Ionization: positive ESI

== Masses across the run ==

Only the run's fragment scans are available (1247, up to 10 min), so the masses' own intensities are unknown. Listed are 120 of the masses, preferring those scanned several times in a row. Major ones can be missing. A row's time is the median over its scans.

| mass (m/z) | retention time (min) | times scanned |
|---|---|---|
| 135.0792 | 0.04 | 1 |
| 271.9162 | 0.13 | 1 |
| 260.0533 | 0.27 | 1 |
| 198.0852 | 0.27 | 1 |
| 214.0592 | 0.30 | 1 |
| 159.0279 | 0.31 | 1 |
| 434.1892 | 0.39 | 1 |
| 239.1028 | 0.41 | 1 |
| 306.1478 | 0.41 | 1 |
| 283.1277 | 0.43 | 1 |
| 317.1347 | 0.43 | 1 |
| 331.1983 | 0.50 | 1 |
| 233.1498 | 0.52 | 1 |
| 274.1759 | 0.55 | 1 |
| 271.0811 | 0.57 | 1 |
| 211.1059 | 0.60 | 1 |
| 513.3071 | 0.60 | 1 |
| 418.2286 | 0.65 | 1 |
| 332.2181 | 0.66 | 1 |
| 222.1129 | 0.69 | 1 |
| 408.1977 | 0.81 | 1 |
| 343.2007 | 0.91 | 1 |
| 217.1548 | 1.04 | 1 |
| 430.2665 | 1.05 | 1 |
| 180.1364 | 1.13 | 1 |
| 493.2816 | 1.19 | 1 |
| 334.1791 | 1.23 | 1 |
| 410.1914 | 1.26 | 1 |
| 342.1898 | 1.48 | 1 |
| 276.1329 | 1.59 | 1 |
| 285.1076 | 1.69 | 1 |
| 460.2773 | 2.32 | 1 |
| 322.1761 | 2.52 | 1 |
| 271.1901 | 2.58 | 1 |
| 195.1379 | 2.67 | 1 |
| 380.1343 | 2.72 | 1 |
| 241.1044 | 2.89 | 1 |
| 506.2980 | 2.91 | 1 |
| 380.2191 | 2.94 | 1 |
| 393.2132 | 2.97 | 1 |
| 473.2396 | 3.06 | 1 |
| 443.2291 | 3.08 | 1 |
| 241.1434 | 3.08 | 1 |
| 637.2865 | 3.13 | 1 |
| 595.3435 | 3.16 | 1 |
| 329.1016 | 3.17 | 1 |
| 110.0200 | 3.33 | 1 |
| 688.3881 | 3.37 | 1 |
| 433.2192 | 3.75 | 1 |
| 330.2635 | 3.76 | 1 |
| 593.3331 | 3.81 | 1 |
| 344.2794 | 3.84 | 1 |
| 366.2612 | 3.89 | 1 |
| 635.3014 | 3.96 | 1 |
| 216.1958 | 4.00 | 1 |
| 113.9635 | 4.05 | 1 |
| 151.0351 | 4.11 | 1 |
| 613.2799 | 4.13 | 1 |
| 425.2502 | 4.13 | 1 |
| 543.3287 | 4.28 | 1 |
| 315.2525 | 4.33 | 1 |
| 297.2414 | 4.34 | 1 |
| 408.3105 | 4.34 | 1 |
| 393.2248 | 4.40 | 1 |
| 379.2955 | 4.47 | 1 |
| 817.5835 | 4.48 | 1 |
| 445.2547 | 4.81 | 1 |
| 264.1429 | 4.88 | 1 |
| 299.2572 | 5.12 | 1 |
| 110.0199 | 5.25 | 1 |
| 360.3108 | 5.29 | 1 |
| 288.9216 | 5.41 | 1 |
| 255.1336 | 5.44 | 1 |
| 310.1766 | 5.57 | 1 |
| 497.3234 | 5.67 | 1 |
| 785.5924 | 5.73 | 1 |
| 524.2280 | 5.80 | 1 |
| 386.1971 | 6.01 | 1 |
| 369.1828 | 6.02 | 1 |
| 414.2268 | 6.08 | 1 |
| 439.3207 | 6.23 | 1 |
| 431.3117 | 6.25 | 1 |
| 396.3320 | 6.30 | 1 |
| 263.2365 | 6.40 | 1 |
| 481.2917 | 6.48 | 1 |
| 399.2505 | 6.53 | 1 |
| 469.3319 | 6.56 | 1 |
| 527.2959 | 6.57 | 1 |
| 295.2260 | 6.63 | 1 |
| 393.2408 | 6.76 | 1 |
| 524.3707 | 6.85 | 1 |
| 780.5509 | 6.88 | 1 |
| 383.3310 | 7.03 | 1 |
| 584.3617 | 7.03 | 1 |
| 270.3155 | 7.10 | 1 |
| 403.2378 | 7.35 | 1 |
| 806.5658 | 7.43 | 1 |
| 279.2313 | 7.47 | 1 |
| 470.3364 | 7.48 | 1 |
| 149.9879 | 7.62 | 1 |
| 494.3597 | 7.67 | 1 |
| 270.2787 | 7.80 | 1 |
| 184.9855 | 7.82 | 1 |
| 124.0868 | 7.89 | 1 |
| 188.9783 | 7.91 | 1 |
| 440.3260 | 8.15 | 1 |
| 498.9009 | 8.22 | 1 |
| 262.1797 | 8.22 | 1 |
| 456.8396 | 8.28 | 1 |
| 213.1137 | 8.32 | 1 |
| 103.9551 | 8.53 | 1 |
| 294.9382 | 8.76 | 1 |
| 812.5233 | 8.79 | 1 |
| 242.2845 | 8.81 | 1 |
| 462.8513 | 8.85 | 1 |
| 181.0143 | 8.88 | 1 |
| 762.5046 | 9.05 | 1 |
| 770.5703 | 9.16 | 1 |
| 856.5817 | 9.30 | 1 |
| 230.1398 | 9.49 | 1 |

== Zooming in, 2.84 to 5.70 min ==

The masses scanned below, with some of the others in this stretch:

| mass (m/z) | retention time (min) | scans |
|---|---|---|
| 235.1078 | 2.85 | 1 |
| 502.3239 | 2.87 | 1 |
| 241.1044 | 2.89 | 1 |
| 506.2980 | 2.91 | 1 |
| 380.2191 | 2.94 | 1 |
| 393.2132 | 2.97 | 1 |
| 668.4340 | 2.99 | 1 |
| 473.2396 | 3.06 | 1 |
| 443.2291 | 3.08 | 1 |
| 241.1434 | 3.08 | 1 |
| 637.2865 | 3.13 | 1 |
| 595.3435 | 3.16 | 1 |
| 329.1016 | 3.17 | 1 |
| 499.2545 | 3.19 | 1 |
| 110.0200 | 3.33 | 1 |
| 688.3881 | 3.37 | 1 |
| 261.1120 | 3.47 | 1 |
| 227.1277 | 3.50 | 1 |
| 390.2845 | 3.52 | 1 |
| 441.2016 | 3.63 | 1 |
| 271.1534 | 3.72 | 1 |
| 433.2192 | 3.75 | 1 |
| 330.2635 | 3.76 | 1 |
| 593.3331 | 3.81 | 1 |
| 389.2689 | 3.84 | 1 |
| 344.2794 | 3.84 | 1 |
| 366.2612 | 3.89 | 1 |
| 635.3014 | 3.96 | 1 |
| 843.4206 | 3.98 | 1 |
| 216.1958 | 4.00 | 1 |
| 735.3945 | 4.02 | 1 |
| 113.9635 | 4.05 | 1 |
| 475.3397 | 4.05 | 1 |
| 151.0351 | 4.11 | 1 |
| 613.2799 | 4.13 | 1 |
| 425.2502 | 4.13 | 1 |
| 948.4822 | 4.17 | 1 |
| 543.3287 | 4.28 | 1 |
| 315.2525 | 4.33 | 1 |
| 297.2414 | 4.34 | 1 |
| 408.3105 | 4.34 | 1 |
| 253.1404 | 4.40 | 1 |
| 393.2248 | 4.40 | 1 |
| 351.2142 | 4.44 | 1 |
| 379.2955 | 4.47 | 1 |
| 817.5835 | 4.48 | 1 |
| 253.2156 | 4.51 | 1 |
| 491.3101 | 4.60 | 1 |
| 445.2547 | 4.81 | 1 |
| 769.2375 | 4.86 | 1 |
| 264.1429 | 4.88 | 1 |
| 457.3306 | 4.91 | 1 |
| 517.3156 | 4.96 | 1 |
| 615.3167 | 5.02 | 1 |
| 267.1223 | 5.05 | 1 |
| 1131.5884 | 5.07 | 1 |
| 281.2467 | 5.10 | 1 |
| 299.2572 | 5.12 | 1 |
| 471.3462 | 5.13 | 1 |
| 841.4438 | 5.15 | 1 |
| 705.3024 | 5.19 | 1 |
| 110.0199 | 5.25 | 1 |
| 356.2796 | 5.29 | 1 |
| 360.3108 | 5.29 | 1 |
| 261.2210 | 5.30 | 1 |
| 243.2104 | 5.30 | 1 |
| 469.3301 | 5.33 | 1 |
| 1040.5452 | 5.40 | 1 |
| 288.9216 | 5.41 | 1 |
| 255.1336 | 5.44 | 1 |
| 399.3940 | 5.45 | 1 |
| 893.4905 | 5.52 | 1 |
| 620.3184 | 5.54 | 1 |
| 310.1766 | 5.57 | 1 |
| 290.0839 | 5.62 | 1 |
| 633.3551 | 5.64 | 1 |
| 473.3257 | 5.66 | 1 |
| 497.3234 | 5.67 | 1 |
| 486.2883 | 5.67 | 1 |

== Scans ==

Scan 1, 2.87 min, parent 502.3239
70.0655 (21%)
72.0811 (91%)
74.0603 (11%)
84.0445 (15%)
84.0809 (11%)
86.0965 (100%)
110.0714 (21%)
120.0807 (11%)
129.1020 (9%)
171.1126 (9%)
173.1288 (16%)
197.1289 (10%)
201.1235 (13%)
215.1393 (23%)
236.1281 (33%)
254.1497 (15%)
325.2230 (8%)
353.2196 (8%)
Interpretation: C23H44N5O7+; most likely C23H43N5O7 as [M+H]+. No structure assigned. (p = 0.88). Class: Carboxylic acids and derivatives. A better scan would help confirm this.
Assigned peaks: m/z 353.2196 C17H29N4O4+ | m/z 254.1497 C12H20N3O3+ | m/z 236.1281 C13H18NO3+ | m/z 215.1393 C10H19N2O3+ | m/z 201.1235 C9H17N2O3+ | m/z 197.1289 C10H17N2O2+ | m/z 173.1288 C8H17N2O2+ | m/z 171.1126 C8H15N2O2+ | m/z 129.1020 C6H13N2O+ | m/z 120.0807 C8H10N+ | m/z 110.0714 C5H8N3+ | m/z 86.0965 C5H12N+ | m/z 84.0809 C5H10N+ | m/z 84.0445 C4H6NO+ | m/z 74.0603 C3H8NO+ | m/z 72.0811 C4H10N+ | m/z 70.0655 C4H8N+

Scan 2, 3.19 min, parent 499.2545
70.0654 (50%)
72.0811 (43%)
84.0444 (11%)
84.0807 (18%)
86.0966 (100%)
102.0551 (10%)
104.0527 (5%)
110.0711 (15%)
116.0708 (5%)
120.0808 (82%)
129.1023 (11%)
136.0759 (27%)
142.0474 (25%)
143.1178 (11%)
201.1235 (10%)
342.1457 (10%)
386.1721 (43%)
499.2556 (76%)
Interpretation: Tentative composition C24H36N4NaO6+. This ion alone may not settle the call. (p = 0.62).
Assigned peaks: m/z 499.2556 C24H36N4NaO6+ precursor | m/z 201.1235 C9H17N2O3+ | m/z 143.1178 C7H15N2O+ | m/z 142.0474 C4H9NNaO3+ | m/z 136.0759 C8H10NO+ | m/z 129.1023 C6H13N2O+ | m/z 120.0808 C8H10N+ | m/z 116.0708 C5H10NO2+ | m/z 110.0711 C5H8N3+ | m/z 102.0551 C4H8NO2+ | m/z 86.0966 C5H12N+ | m/z 84.0807 C5H10N+ | m/z 84.0444 C4H6NO+ | m/z 72.0811 C4H10N+ | m/z 70.0654 C4H8N+

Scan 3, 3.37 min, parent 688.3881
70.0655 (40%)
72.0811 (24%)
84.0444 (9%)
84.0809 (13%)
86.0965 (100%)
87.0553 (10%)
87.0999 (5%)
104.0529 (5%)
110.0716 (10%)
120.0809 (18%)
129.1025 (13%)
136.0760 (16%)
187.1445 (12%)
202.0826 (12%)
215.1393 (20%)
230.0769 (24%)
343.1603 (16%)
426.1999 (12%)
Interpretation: C30H54N7O11+; most likely C30H53N7O11 as [M+H]+. No structure assigned. (p = 0.89). Class: Carboxylic acids and derivatives. A better scan would help confirm this.
Assigned peaks: m/z 230.0769 C8H12N3O5+ | m/z 215.1393 C10H19N2O3+ | m/z 187.1445 C9H19N2O2+ | m/z 136.0760 C8H10NO+ | m/z 129.1025 C6H13N2O+ | m/z 120.0809 C8H10N+ | m/z 110.0716 C5H8N3+ | m/z 87.0553 C3H7N2O+ | m/z 86.0965 C5H12N+ | m/z 84.0809 C5H10N+ | m/z 84.0444 C4H6NO+ | m/z 72.0811 C4H10N+ | m/z 70.0655 C4H8N+

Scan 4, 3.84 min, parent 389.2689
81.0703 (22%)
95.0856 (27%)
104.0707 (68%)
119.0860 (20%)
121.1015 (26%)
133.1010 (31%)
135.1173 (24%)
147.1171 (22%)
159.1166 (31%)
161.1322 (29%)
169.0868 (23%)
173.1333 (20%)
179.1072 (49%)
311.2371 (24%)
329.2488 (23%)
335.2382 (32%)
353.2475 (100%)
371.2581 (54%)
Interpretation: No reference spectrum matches. No formula scored well. Neutral losses: H2O to 371.2581, 2 H2O to 353.2475, 3 H2O to 335.2382, C2H4O2 to 329.2488. By mass alone: 173.1333 C13H17+, 169.0868 C9H13O3+, 161.1322 C12H17+, 159.1166 C12H15+, 147.1171 C11H15+, 135.1173 C10H15+, 133.1010 C10H13+, 121.1015 C9H13+, 119.0860 C9H11+, 104.0707 C4H10NO2+, 95.0856 C7H11+, 81.0703 C6H9+.

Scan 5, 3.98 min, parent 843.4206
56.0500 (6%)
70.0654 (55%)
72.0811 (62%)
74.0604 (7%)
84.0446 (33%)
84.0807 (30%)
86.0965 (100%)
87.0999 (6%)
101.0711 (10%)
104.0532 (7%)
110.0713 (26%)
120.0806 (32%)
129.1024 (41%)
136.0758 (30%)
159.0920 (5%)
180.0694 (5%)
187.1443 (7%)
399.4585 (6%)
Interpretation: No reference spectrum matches. No formula scored well. By mass alone: 159.0920 C10H11N2+, 129.1024 C6H13N2O+, 120.0806 C8H10N+, 110.0713 C5H8N3+, 101.0711 C4H9N2O+, 86.0965 C5H12N+, 84.0807 C5H10N+, 84.0446 C4H6NO+, 74.0604 C3H8NO+, 72.0811 C4H10N+, 70.0654 C4H8N+, 56.0500 C3H6N+. Possible markers: 120.0806 (phenylalanine immonium), 110.0713 (histidine immonium), 86.0965 (leucine or isoleucine immonium).

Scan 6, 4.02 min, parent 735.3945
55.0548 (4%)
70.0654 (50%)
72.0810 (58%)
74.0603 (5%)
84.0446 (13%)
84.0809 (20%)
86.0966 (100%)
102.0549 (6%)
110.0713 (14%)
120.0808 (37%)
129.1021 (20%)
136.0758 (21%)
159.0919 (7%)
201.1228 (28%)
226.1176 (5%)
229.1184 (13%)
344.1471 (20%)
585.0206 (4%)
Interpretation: C35H55N6O11+; most likely C35H54N6O11 as [M+H]+. No structure assigned. (p = 0.84). Class: Polypeptides. A better scan would help confirm this.
Assigned peaks: m/z 201.1228 C9H17N2O3+ | m/z 159.0919 C10H11N2+ | m/z 136.0758 C8H10NO+ | m/z 129.1021 C6H13N2O+ | m/z 120.0808 C8H10N+ | m/z 110.0713 C5H8N3+ | m/z 102.0549 C4H8NO2+ | m/z 86.0966 C5H12N+ | m/z 84.0809 C5H10N+ | m/z 84.0446 C4H6NO+ | m/z 74.0603 C3H8NO+ | m/z 72.0810 C4H10N+ | m/z 70.0654 C4H8N+ | m/z 55.0548 C4H7+

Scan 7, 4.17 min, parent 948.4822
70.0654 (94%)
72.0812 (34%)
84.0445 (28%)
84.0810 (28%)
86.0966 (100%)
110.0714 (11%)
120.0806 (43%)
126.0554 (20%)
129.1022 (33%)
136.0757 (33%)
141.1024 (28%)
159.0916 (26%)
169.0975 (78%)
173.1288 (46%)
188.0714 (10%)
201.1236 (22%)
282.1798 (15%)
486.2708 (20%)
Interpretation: C47H66N9O12+; most likely C47H65N9O12 as [M+H]+. No structure assigned. (p = 0.82).
Assigned peaks: m/z 201.1236 C9H17N2O3+ | m/z 188.0714 C11H10NO2+ | m/z 173.1288 C8H17N2O2+ | m/z 169.0975 C8H13N2O2+ | m/z 159.0916 C10H11N2+ | m/z 141.1024 C7H13N2O+ | m/z 136.0757 C8H10NO+ | m/z 129.1022 C6H13N2O+ | m/z 126.0554 C6H8NO2+ | m/z 120.0806 C8H10N+ | m/z 110.0714 C5H8N3+ | m/z 86.0966 C5H12N+ | m/z 84.0810 C5H10N+ | m/z 84.0445 C4H6NO+ | m/z 72.0812 C4H10N+ | m/z 70.0654 C4H8N+

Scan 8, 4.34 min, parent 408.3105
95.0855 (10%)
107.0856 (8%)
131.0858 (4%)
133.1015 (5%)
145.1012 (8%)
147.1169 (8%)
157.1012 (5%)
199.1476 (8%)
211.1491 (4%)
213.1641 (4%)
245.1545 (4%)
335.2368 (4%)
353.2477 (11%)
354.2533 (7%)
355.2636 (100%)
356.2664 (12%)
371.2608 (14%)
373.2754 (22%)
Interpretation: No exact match. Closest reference: ChenoDeoxyCholic acid, CC(CCC(=O)O)C1CCC2C3C(O)CC4CC(O)CCC4(C)C3CCC12C ([M+NH4]+ 410.3265), shifted by -2.0157 (-H2). So [M+NH4]+ of C24H38O4. The formula is firmer than the structure.
Assigned peaks: m/z 373.2754 C24H37O3+ (H2O + NH3 lost) | m/z 355.2636 C24H35O2+ (2 H2O + NH3 lost) | m/z 213.1641 C16H21+ | m/z 199.1476 C15H19+ | m/z 157.1012 C12H13+ | m/z 147.1169 C11H15+ | m/z 145.1012 C11H13+ | m/z 133.1015 C10H13+ | m/z 131.0858 C10H11+ | m/z 107.0856 C8H11+ | m/z 95.0855 C7H11+

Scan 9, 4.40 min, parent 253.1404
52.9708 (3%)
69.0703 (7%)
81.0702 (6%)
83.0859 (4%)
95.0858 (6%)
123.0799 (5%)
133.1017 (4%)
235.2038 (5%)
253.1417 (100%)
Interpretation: C12H22NaO4+; most likely C12H22O4 as [M+Na]+. No structure assigned. This ion alone may not settle the call. (p = 0.90).
Assigned peaks: m/z 253.1417 C12H22NaO4+ precursor | m/z 133.1017 C10H13+ | m/z 123.0799 C8H11O+ | m/z 95.0858 C7H11+ | m/z 83.0859 C6H11+ | m/z 81.0702 C6H9+ | m/z 69.0703 C5H9+

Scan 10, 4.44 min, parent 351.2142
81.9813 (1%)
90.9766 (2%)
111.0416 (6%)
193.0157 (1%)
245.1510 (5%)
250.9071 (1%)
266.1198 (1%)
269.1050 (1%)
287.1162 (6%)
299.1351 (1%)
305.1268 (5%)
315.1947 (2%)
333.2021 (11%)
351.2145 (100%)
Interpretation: C18H32NaO5+; most likely C18H32O5 as [M+Na]+. No structure assigned. (p = 0.96).
Assigned peaks: m/z 351.2145 C18H32NaO5+ precursor | m/z 333.2021 C18H30NaO4+ (H2O lost) | m/z 245.1510 C14H22NaO2+ | m/z 111.0416 C4H8NaO2+

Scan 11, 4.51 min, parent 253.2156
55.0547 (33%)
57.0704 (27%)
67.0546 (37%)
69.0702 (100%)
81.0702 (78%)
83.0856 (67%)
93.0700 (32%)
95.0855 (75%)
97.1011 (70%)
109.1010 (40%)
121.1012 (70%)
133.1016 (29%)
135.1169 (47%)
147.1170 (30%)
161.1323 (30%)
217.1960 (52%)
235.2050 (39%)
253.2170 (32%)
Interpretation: The ion is C16H29O2+. (p = 1.00). Class: Fatty Acyls.
Assigned peaks: m/z 253.2170 C16H29O2+ precursor | m/z 235.2050 C16H27O+ (H2O lost) | m/z 217.1960 C16H25+ (2 H2O lost) | m/z 135.1169 C10H15+ | m/z 133.1016 C10H13+ | m/z 121.1012 C9H13+ | m/z 109.1010 C8H13+ | m/z 97.1011 C7H13+ | m/z 95.0855 C7H11+ | m/z 93.0700 C7H9+ | m/z 83.0856 C6H11+ | m/z 81.0702 C6H9+ | m/z 69.0702 C5H9+ | m/z 67.0546 C5H7+ | m/z 57.0704 C4H9+ | m/z 55.0547 C4H7+

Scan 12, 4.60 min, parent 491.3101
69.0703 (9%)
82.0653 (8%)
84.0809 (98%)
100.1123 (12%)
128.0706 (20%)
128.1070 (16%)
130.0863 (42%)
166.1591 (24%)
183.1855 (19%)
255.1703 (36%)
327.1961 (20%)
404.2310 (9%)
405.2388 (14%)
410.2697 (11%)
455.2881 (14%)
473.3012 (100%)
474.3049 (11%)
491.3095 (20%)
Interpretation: Tentative composition C27H43N2O6+. (p = 0.77).
Assigned peaks: m/z 491.3095 C27H43N2O6+ precursor | m/z 473.3012 C27H41N2O5+ (H2O lost) | m/z 455.2881 C27H39N2O4+ (2 H2O lost) | m/z 410.2697 C26H36NO3+ | m/z 405.2388 C22H33N2O5+ (C5H10O lost) | m/z 327.1961 C21H27O3+ | m/z 255.1703 C13H23N2O3+ | m/z 183.1855 C11H23N2+ | m/z 166.1591 C11H20N+ | m/z 130.0863 C6H12NO2+ | m/z 128.1070 C7H14NO+ | m/z 128.0706 C6H10NO2+ | m/z 100.1123 C6H14N+ | m/z 84.0809 C5H10N+ | m/z 82.0653 C5H8N+ | m/z 69.0703 C5H9+

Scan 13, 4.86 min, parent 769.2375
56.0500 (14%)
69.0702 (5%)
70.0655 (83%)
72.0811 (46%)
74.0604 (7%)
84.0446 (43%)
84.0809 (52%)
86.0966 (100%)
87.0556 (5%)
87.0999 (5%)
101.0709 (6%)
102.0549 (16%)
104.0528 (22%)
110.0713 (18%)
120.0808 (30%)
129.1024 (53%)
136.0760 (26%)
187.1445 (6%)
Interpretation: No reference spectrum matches. No formula scored well. By mass alone: 136.0760 C8H10NO+, 129.1024 C6H13N2O+, 120.0808 C8H10N+, 102.0549 C4H8NO2+, 101.0709 C4H9N2O+, 86.0966 C5H12N+, 84.0809 C5H10N+, 84.0446 C4H6NO+, 74.0604 C3H8NO+, 72.0811 C4H10N+, 70.0655 C4H8N+, 69.0702 C5H9+, 56.0500 C3H6N+. Possible markers: 136.0760 (tyrosine immonium), 120.0808 (phenylalanine immonium), 86.0966 (leucine or isoleucine immonium).

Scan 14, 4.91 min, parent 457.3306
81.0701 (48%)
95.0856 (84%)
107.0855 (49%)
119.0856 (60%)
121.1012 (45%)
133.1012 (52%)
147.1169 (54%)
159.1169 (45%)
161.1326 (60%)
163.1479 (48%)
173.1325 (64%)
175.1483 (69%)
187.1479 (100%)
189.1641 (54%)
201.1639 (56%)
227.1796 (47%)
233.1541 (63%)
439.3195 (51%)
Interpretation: Level 3: related to the [M+H]+ ion of Platanic acid, CC(=O)C1CCC2(C(=O)O)CCC3(C)C(CCC4C5(C)CCC(O)C(C)(C)C5CCC43C)C12, with -H2 (-2.0157 Da). So [M+H]+ of C29H44O4. Reads as two fewer hydrogens (one more ring or double bond). The scaffold is a hypothesis.
Assigned peaks: m/z 439.3195 C29H43O3+ (H2O lost) | m/z 233.1541 C15H21O2+ | m/z 201.1639 C15H21+ | m/z 189.1641 C14H21+ | m/z 187.1479 C14H19+ | m/z 175.1483 C13H19+ | m/z 173.1325 C13H17+ | m/z 163.1479 C12H19+ | m/z 161.1326 C12H17+ | m/z 159.1169 C12H15+ | m/z 147.1169 C11H15+ | m/z 133.1012 C10H13+ | m/z 121.1012 C9H13+ | m/z 119.0856 C9H11+ | m/z 107.0855 C8H11+ | m/z 95.0856 C7H11+ | m/z 81.0701 C6H9+

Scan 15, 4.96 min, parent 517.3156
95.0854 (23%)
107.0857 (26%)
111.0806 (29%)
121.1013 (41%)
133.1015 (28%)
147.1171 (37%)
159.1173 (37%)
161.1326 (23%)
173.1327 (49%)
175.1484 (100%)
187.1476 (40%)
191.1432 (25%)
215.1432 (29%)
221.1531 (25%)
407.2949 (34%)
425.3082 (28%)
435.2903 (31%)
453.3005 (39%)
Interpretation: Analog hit: ilexgeninA | CC1CCC2(C(=O)O)CCC3(C)C(=CCC4C5(C)CCC(O)C(C)(C(=O)O)C5CCC43C)C2C1(C)O | [M+H]+ | delta +13.9793 | +O -H2. So [M+H]+ of C30H44O7. Most simply CH2 oxidized to a carbonyl, position undetermined. The scaffold is a hypothesis.
Assigned peaks: m/z 453.3005 C29H41O4+ (CH2O2 + H2O lost) | m/z 435.2903 C29H39O3+ | m/z 407.2949 C28H39O2+ | m/z 221.1531 C14H21O2+ | m/z 215.1432 C15H19O+ | m/z 191.1432 C13H19O+ | m/z 187.1476 C14H19+ | m/z 175.1484 C13H19+ | m/z 173.1327 C13H17+ | m/z 161.1326 C12H17+ | m/z 159.1173 C12H15+ | m/z 147.1171 C11H15+ | m/z 133.1015 C10H13+ | m/z 121.1013 C9H13+ | m/z 107.0857 C8H11+ | m/z 95.0854 C7H11+

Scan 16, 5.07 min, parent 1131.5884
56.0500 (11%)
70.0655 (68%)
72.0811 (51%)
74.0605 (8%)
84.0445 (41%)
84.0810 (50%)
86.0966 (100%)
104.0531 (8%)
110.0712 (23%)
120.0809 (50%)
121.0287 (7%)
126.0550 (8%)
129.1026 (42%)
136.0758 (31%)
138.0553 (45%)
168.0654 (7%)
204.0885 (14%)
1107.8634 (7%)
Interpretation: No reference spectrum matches. No formula scored well. By mass alone: 138.0553 C7H8NO2+, 136.0758 C8H10NO+, 129.1026 C6H13N2O+, 120.0809 C8H10N+, 110.0712 C5H8N3+, 86.0966 C5H12N+, 84.0810 C5H10N+, 84.0445 C4H6NO+, 74.0605 C3H8NO+, 72.0811 C4H10N+, 70.0655 C4H8N+, 56.0500 C3H6N+. Possible markers: 136.0758 (tyrosine immonium), 120.0809 (phenylalanine immonium), 110.0712 (histidine immonium).

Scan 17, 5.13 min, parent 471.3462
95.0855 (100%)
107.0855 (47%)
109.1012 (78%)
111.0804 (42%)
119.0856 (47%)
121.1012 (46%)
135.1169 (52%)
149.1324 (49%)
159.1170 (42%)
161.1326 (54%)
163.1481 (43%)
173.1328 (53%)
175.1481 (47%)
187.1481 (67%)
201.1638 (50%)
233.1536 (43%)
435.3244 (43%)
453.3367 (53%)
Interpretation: The ion is C30H47O4+. (p = 1.00). Class: Prenol lipids.
Assigned peaks: m/z 453.3367 C30H45O3+ (H2O lost) | m/z 435.3244 C30H43O2+ (2 H2O lost) | m/z 233.1536 C15H21O2+ | m/z 201.1638 C15H21+ | m/z 187.1481 C14H19+ | m/z 175.1481 C13H19+ | m/z 173.1328 C13H17+ | m/z 163.1481 C12H19+ | m/z 161.1326 C12H17+ | m/z 159.1170 C12H15+ | m/z 149.1324 C11H17+ | m/z 135.1169 C10H15+ | m/z 121.1012 C9H13+ | m/z 119.0856 C9H11+ | m/z 111.0804 C7H11O+ | m/z 109.1012 C8H13+ | m/z 107.0855 C8H11+ | m/z 95.0855 C7H11+

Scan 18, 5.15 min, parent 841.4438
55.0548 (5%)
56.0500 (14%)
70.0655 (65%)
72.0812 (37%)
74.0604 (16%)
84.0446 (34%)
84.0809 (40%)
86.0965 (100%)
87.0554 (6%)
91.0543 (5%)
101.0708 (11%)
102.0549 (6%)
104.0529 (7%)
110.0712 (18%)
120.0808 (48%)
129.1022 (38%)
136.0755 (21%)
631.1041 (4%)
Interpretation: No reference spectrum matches. No formula scored well. By mass alone: 120.0808 C8H10N+, 110.0712 C5H8N3+, 102.0549 C4H8NO2+, 101.0708 C4H9N2O+, 87.0554 C3H7N2O+, 86.0965 C5H12N+, 84.0809 C5H10N+, 84.0446 C4H6NO+, 74.0604 C3H8NO+, 72.0812 C4H10N+, 70.0655 C4H8N+, 56.0500 C3H6N+, 55.0548 C4H7+. Possible markers: 120.0808 (phenylalanine immonium), 110.0712 (histidine immonium), 86.0965 (leucine or isoleucine immonium).

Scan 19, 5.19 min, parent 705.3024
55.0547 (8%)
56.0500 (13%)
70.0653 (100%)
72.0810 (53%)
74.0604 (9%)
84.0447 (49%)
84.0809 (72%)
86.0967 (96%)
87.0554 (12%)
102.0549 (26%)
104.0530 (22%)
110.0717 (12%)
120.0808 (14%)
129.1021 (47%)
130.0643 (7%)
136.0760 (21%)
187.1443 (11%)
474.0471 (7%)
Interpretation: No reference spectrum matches. Candidate ion formulas, none certain: C26H49N4O18+ 0.42. By mass alone: 136.0760 C8H10NO+, 130.0643 C9H8N+, 120.0808 C8H10N+, 102.0549 C4H8NO2+, 87.0554 C3H7N2O+, 86.0967 C5H12N+, 84.0809 C5H10N+, 84.0447 C4H6NO+, 74.0604 C3H8NO+, 72.0810 C4H10N+, 70.0653 C4H8N+, 56.0500 C3H6N+, 55.0547 C4H7+. Possible markers: 136.0760 (tyrosine immonium), 86.0967 (leucine or isoleucine immonium), 84.0809 (lysine or pipecolate immonium).

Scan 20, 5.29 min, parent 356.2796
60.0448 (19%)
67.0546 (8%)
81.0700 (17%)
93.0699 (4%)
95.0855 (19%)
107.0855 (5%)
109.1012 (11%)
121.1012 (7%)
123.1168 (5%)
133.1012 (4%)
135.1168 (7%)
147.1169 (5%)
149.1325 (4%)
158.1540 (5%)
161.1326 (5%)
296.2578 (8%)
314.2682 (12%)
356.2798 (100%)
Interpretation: The ion is C20H38NO4+. (p = 1.00).
Assigned peaks: m/z 356.2798 C20H38NO4+ precursor | m/z 314.2682 C18H36NO3+ (C2H2O lost) | m/z 296.2578 C18H34NO2+ (C2H4O2 lost) | m/z 161.1326 C12H17+ | m/z 158.1540 C9H20NO+ | m/z 149.1325 C11H17+ | m/z 147.1169 C11H15+ | m/z 135.1168 C10H15+ | m/z 133.1012 C10H13+ | m/z 123.1168 C9H15+ | m/z 121.1012 C9H13+ | m/z 109.1012 C8H13+ | m/z 107.0855 C8H11+ | m/z 95.0855 C7H11+ | m/z 93.0699 C7H9+ | m/z 81.0700 C6H9+ | m/z 67.0546 C5H7+ | m/z 60.0448 C2H6NO+

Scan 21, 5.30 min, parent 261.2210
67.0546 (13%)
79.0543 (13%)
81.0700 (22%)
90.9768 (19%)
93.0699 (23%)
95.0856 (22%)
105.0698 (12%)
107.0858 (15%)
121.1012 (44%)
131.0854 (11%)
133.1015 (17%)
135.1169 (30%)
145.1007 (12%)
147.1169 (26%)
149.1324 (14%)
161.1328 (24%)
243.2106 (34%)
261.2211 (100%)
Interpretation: The ion is C18H29O+. (p = 1.00).
Assigned peaks: m/z 261.2211 C18H29O+ precursor | m/z 243.2106 C18H27+ (H2O lost) | m/z 161.1328 C12H17+ | m/z 149.1324 C11H17+ | m/z 147.1169 C11H15+ | m/z 145.1007 C11H13+ | m/z 135.1169 C10H15+ | m/z 133.1015 C10H13+ | m/z 131.0854 C10H11+ | m/z 121.1012 C9H13+ | m/z 107.0858 C8H11+ | m/z 105.0698 C8H9+ | m/z 95.0856 C7H11+ | m/z 93.0699 C7H9+ | m/z 81.0700 C6H9+ | m/z 79.0543 C6H7+ | m/z 67.0546 C5H7+

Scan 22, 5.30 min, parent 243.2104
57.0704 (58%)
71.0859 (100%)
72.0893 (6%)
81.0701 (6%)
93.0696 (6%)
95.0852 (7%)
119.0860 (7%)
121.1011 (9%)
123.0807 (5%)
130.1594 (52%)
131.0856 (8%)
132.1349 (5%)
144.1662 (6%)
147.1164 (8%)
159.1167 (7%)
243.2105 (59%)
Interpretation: The ion is C18H27+. This ion alone may not settle the call. (p = 0.97).
Assigned peaks: m/z 243.2105 C18H27+ precursor | m/z 159.1167 C12H15+ (C6H12 lost) | m/z 147.1164 C11H15+ (C7H12 lost) | m/z 131.0856 C10H11+ | m/z 121.1011 C9H13+ | m/z 119.0860 C9H11+ | m/z 95.0852 C7H11+ | m/z 93.0696 C7H9+ | m/z 81.0701 C6H9+ | m/z 71.0859 C5H11+ | m/z 57.0704 C4H9+

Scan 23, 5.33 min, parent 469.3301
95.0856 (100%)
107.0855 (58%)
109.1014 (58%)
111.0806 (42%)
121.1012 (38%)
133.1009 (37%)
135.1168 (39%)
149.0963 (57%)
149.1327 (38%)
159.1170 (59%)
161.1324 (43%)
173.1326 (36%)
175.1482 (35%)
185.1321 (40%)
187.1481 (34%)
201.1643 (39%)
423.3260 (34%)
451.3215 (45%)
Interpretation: The ion is C30H45O4+. (p = 1.00). Class: Prenol lipids.
Assigned peaks: m/z 451.3215 C30H43O3+ (H2O lost) | m/z 423.3260 C29H43O2+ (CH2O2 lost) | m/z 201.1643 C15H21+ | m/z 187.1481 C14H19+ | m/z 185.1321 C14H17+ | m/z 175.1482 C13H19+ | m/z 173.1326 C13H17+ | m/z 161.1324 C12H17+ | m/z 159.1170 C12H15+ | m/z 149.1327 C11H17+ | m/z 149.0963 C10H13O+ | m/z 135.1168 C10H15+ | m/z 133.1009 C10H13+ | m/z 121.1012 C9H13+ | m/z 111.0806 C7H11O+ | m/z 109.1014 C8H13+ | m/z 107.0855 C8H11+ | m/z 95.0856 C7H11+

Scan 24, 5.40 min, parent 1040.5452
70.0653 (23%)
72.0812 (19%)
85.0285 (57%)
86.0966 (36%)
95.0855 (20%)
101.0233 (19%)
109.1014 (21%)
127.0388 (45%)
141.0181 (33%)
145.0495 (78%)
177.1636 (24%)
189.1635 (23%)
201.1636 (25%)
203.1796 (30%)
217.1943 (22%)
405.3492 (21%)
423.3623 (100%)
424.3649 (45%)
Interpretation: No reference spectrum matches. No formula scored well. By mass alone: 109.1014 C8H13+, 101.0233 C4H5O3+, 95.0855 C7H11+, 86.0966 C5H12N+, 85.0285 C4H5O2+, 72.0812 C4H10N+, 70.0653 C4H8N+. Possible markers: 86.0966 (leucine or isoleucine immonium), 70.0653 (proline immonium).

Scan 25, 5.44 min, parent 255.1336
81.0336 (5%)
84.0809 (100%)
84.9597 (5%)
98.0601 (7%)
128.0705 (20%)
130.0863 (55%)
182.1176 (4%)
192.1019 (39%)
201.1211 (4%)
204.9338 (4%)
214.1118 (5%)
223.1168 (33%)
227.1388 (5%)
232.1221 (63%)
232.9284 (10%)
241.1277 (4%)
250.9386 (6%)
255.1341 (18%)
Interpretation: The ion is C12H19N2O4+. (p = 0.98). Class: Carboxylic acids and derivatives.
Assigned peaks: m/z 255.1341 C12H19N2O4+ precursor | m/z 227.1388 C11H19N2O3+ (CO lost) | m/z 192.1019 C11H14NO2+ (CH5NO2 lost) | m/z 182.1176 C10H16NO2+ (C2H3NO2 lost) | m/z 130.0863 C6H12NO2+ | m/z 128.0705 C6H10NO2+ | m/z 98.0601 C5H8NO+ | m/z 84.0809 C5H10N+ | m/z 81.0336 C5H5O+
Chance of each structure for C12H18N2O4 [M+H]+: Furosine, NC(CCCCNCC(=O)c1ccco1)C(=O)O: 33% | Pyridosine, Cc1cc(=O)c(O)cn1CCCCC(N)C(=O)O: 15% | 2-amino-6-[[2-(furan-2-yl)acetyl]amino]hexanoic acid, NC(CCCCNC(=O)Cc1ccco1)C(=O)O: 3% | other: 49%

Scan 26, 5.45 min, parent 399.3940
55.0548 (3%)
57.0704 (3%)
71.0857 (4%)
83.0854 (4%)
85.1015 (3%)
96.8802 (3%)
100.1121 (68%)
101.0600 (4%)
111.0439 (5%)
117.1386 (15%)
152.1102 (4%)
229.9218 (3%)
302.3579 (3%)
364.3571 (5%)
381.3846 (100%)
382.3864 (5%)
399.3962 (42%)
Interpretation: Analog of 3-hydroxyoctadecanoyl amylamine (CCCCCCCCCCCCCCCC(O)CC(=O)NCCCCC); mass difference +29.0265, +CH3N. So [M+H]+ of C24H50N2O2. The formula is firmer than the structure.
Assigned peaks: m/z 399.3962 C24H51N2O2+ precursor | m/z 381.3846 C24H49N2O+ (H2O lost) | m/z 117.1386 C6H17N2+ | m/z 100.1121 C6H14N+ | m/z 85.1015 C6H13+ | m/z 83.0854 C6H11+ | m/z 71.0857 C5H11+ | m/z 57.0704 C4H9+ | m/z 55.0548 C4H7+

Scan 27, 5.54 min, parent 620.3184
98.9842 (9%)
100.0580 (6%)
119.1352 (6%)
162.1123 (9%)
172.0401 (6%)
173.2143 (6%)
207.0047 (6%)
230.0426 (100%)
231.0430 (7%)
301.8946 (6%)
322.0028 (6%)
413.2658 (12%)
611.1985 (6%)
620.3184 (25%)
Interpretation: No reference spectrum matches. Candidate ion formulas, none certain: C29H51NO11P+ 0.61; C31H51KNO9+ 0.13; C34H47NNaO8+ 0.11. If right, neutral C29H50NO11P, [M+H]+. If C29H51NO11P+: fragments: 413.2658 C19H42O7P+, 230.0426 C5H13NO7P+, 207.0047 C6H8O6P+, 172.0401 C10H6NO2+, 162.1123 C7H16NO3+, 98.9842 H4O4P+.

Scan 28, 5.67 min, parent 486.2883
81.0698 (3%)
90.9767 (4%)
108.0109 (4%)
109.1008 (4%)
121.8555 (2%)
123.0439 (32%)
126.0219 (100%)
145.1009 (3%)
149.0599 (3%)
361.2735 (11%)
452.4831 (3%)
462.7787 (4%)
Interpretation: C25H44NO6S+; most likely C25H43NO6S as [M+H]+. No structure assigned. (p = 0.86).
Assigned peaks: m/z 361.2735 C23H37O3+ | m/z 126.0219 C2H8NO3S+ | m/z 123.0439 C7H7O2+
Chance of each structure for C25H43NO6S [M+H]+: O=C(CCCCCCCCCCCCCCCCc1ccc(O)c(O)c1)NCCS(=O)(=O)O (in silico): 8% | O=C(CCCCCCCCCCCCCCCCc1cc(O)cc(O)c1)NCCS(=O)(=O)O (in silico): 4% | other: 88%

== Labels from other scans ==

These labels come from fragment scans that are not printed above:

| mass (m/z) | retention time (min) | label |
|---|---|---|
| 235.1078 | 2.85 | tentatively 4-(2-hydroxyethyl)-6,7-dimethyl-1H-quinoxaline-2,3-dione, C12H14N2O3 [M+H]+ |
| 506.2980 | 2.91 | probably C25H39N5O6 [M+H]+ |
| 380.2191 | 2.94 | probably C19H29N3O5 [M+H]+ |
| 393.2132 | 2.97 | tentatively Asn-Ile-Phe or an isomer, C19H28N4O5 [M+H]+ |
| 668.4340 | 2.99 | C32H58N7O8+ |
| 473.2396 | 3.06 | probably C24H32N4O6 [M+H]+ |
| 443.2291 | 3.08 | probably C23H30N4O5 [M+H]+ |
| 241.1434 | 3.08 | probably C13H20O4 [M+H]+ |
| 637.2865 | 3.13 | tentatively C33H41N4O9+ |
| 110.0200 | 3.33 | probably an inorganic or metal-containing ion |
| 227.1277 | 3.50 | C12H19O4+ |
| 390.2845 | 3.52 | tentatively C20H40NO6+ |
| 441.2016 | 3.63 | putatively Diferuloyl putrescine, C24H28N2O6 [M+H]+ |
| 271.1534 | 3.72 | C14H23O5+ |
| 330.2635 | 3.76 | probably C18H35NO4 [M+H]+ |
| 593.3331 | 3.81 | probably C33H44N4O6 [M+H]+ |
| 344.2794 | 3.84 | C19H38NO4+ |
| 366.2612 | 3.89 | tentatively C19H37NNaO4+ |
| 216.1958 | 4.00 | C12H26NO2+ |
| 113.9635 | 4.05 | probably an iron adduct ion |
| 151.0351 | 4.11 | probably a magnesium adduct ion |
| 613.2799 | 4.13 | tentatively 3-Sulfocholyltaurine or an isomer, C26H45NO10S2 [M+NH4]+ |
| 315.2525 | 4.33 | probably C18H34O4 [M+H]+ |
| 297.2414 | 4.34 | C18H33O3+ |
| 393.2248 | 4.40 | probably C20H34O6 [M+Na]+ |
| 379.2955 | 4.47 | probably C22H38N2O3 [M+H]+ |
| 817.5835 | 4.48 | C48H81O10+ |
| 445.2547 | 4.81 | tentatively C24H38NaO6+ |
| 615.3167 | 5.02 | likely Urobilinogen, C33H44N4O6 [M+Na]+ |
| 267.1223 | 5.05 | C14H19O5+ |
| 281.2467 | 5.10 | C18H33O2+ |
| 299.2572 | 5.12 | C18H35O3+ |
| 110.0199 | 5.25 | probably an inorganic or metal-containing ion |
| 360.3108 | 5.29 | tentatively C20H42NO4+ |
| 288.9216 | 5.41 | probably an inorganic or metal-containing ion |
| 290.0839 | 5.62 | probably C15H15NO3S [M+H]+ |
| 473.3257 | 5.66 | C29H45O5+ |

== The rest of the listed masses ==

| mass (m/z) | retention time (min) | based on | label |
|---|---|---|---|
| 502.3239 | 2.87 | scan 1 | probably C23H43N5O7 [M+H]+ |
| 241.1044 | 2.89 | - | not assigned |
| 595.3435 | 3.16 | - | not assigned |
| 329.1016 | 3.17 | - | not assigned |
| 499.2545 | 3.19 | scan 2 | tentatively C24H36N4NaO6+ |
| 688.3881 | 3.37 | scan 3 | probably C30H53N7O11 [M+H]+ |
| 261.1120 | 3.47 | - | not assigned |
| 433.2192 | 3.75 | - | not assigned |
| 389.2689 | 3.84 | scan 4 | not assigned |
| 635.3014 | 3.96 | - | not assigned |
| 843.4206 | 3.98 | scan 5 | not assigned |
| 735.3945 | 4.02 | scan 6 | probably C35H54N6O11 [M+H]+ |
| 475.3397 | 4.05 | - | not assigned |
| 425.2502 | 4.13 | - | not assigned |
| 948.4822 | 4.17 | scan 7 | probably C47H65N9O12 [M+H]+ |
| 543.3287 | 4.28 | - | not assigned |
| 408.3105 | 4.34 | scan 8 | probably C24H38O4 [M+NH4]+ |
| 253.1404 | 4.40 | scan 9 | probably C12H22O4 [M+Na]+ |
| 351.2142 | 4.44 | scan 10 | probably C18H32O5 [M+Na]+ |
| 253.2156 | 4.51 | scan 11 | C16H29O2+ |
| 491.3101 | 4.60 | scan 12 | tentatively C27H43N2O6+ |
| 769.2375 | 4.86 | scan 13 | not assigned |
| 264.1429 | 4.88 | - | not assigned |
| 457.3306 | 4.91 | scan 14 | probably C29H44O4 [M+H]+ |
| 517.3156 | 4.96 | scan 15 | probably C30H44O7 [M+H]+ |
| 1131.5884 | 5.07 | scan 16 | not assigned |
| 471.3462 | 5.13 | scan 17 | C30H47O4+ |
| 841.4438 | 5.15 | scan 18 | not assigned |
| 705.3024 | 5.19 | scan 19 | not assigned |
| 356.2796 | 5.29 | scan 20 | C20H38NO4+ |
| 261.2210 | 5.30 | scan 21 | C18H29O+ |
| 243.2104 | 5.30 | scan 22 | probably C18H27+ |
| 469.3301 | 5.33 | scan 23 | C30H45O4+ |
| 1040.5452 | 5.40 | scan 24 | not assigned |
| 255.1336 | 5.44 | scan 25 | C12H19N2O4+ |
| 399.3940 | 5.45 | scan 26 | probably C24H50N2O2 [M+H]+ |
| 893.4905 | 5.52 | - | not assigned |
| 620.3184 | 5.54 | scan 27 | not assigned |
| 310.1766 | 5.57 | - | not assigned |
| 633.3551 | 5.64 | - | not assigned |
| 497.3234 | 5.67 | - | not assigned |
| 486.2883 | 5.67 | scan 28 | probably C25H43NO6S [M+H]+ |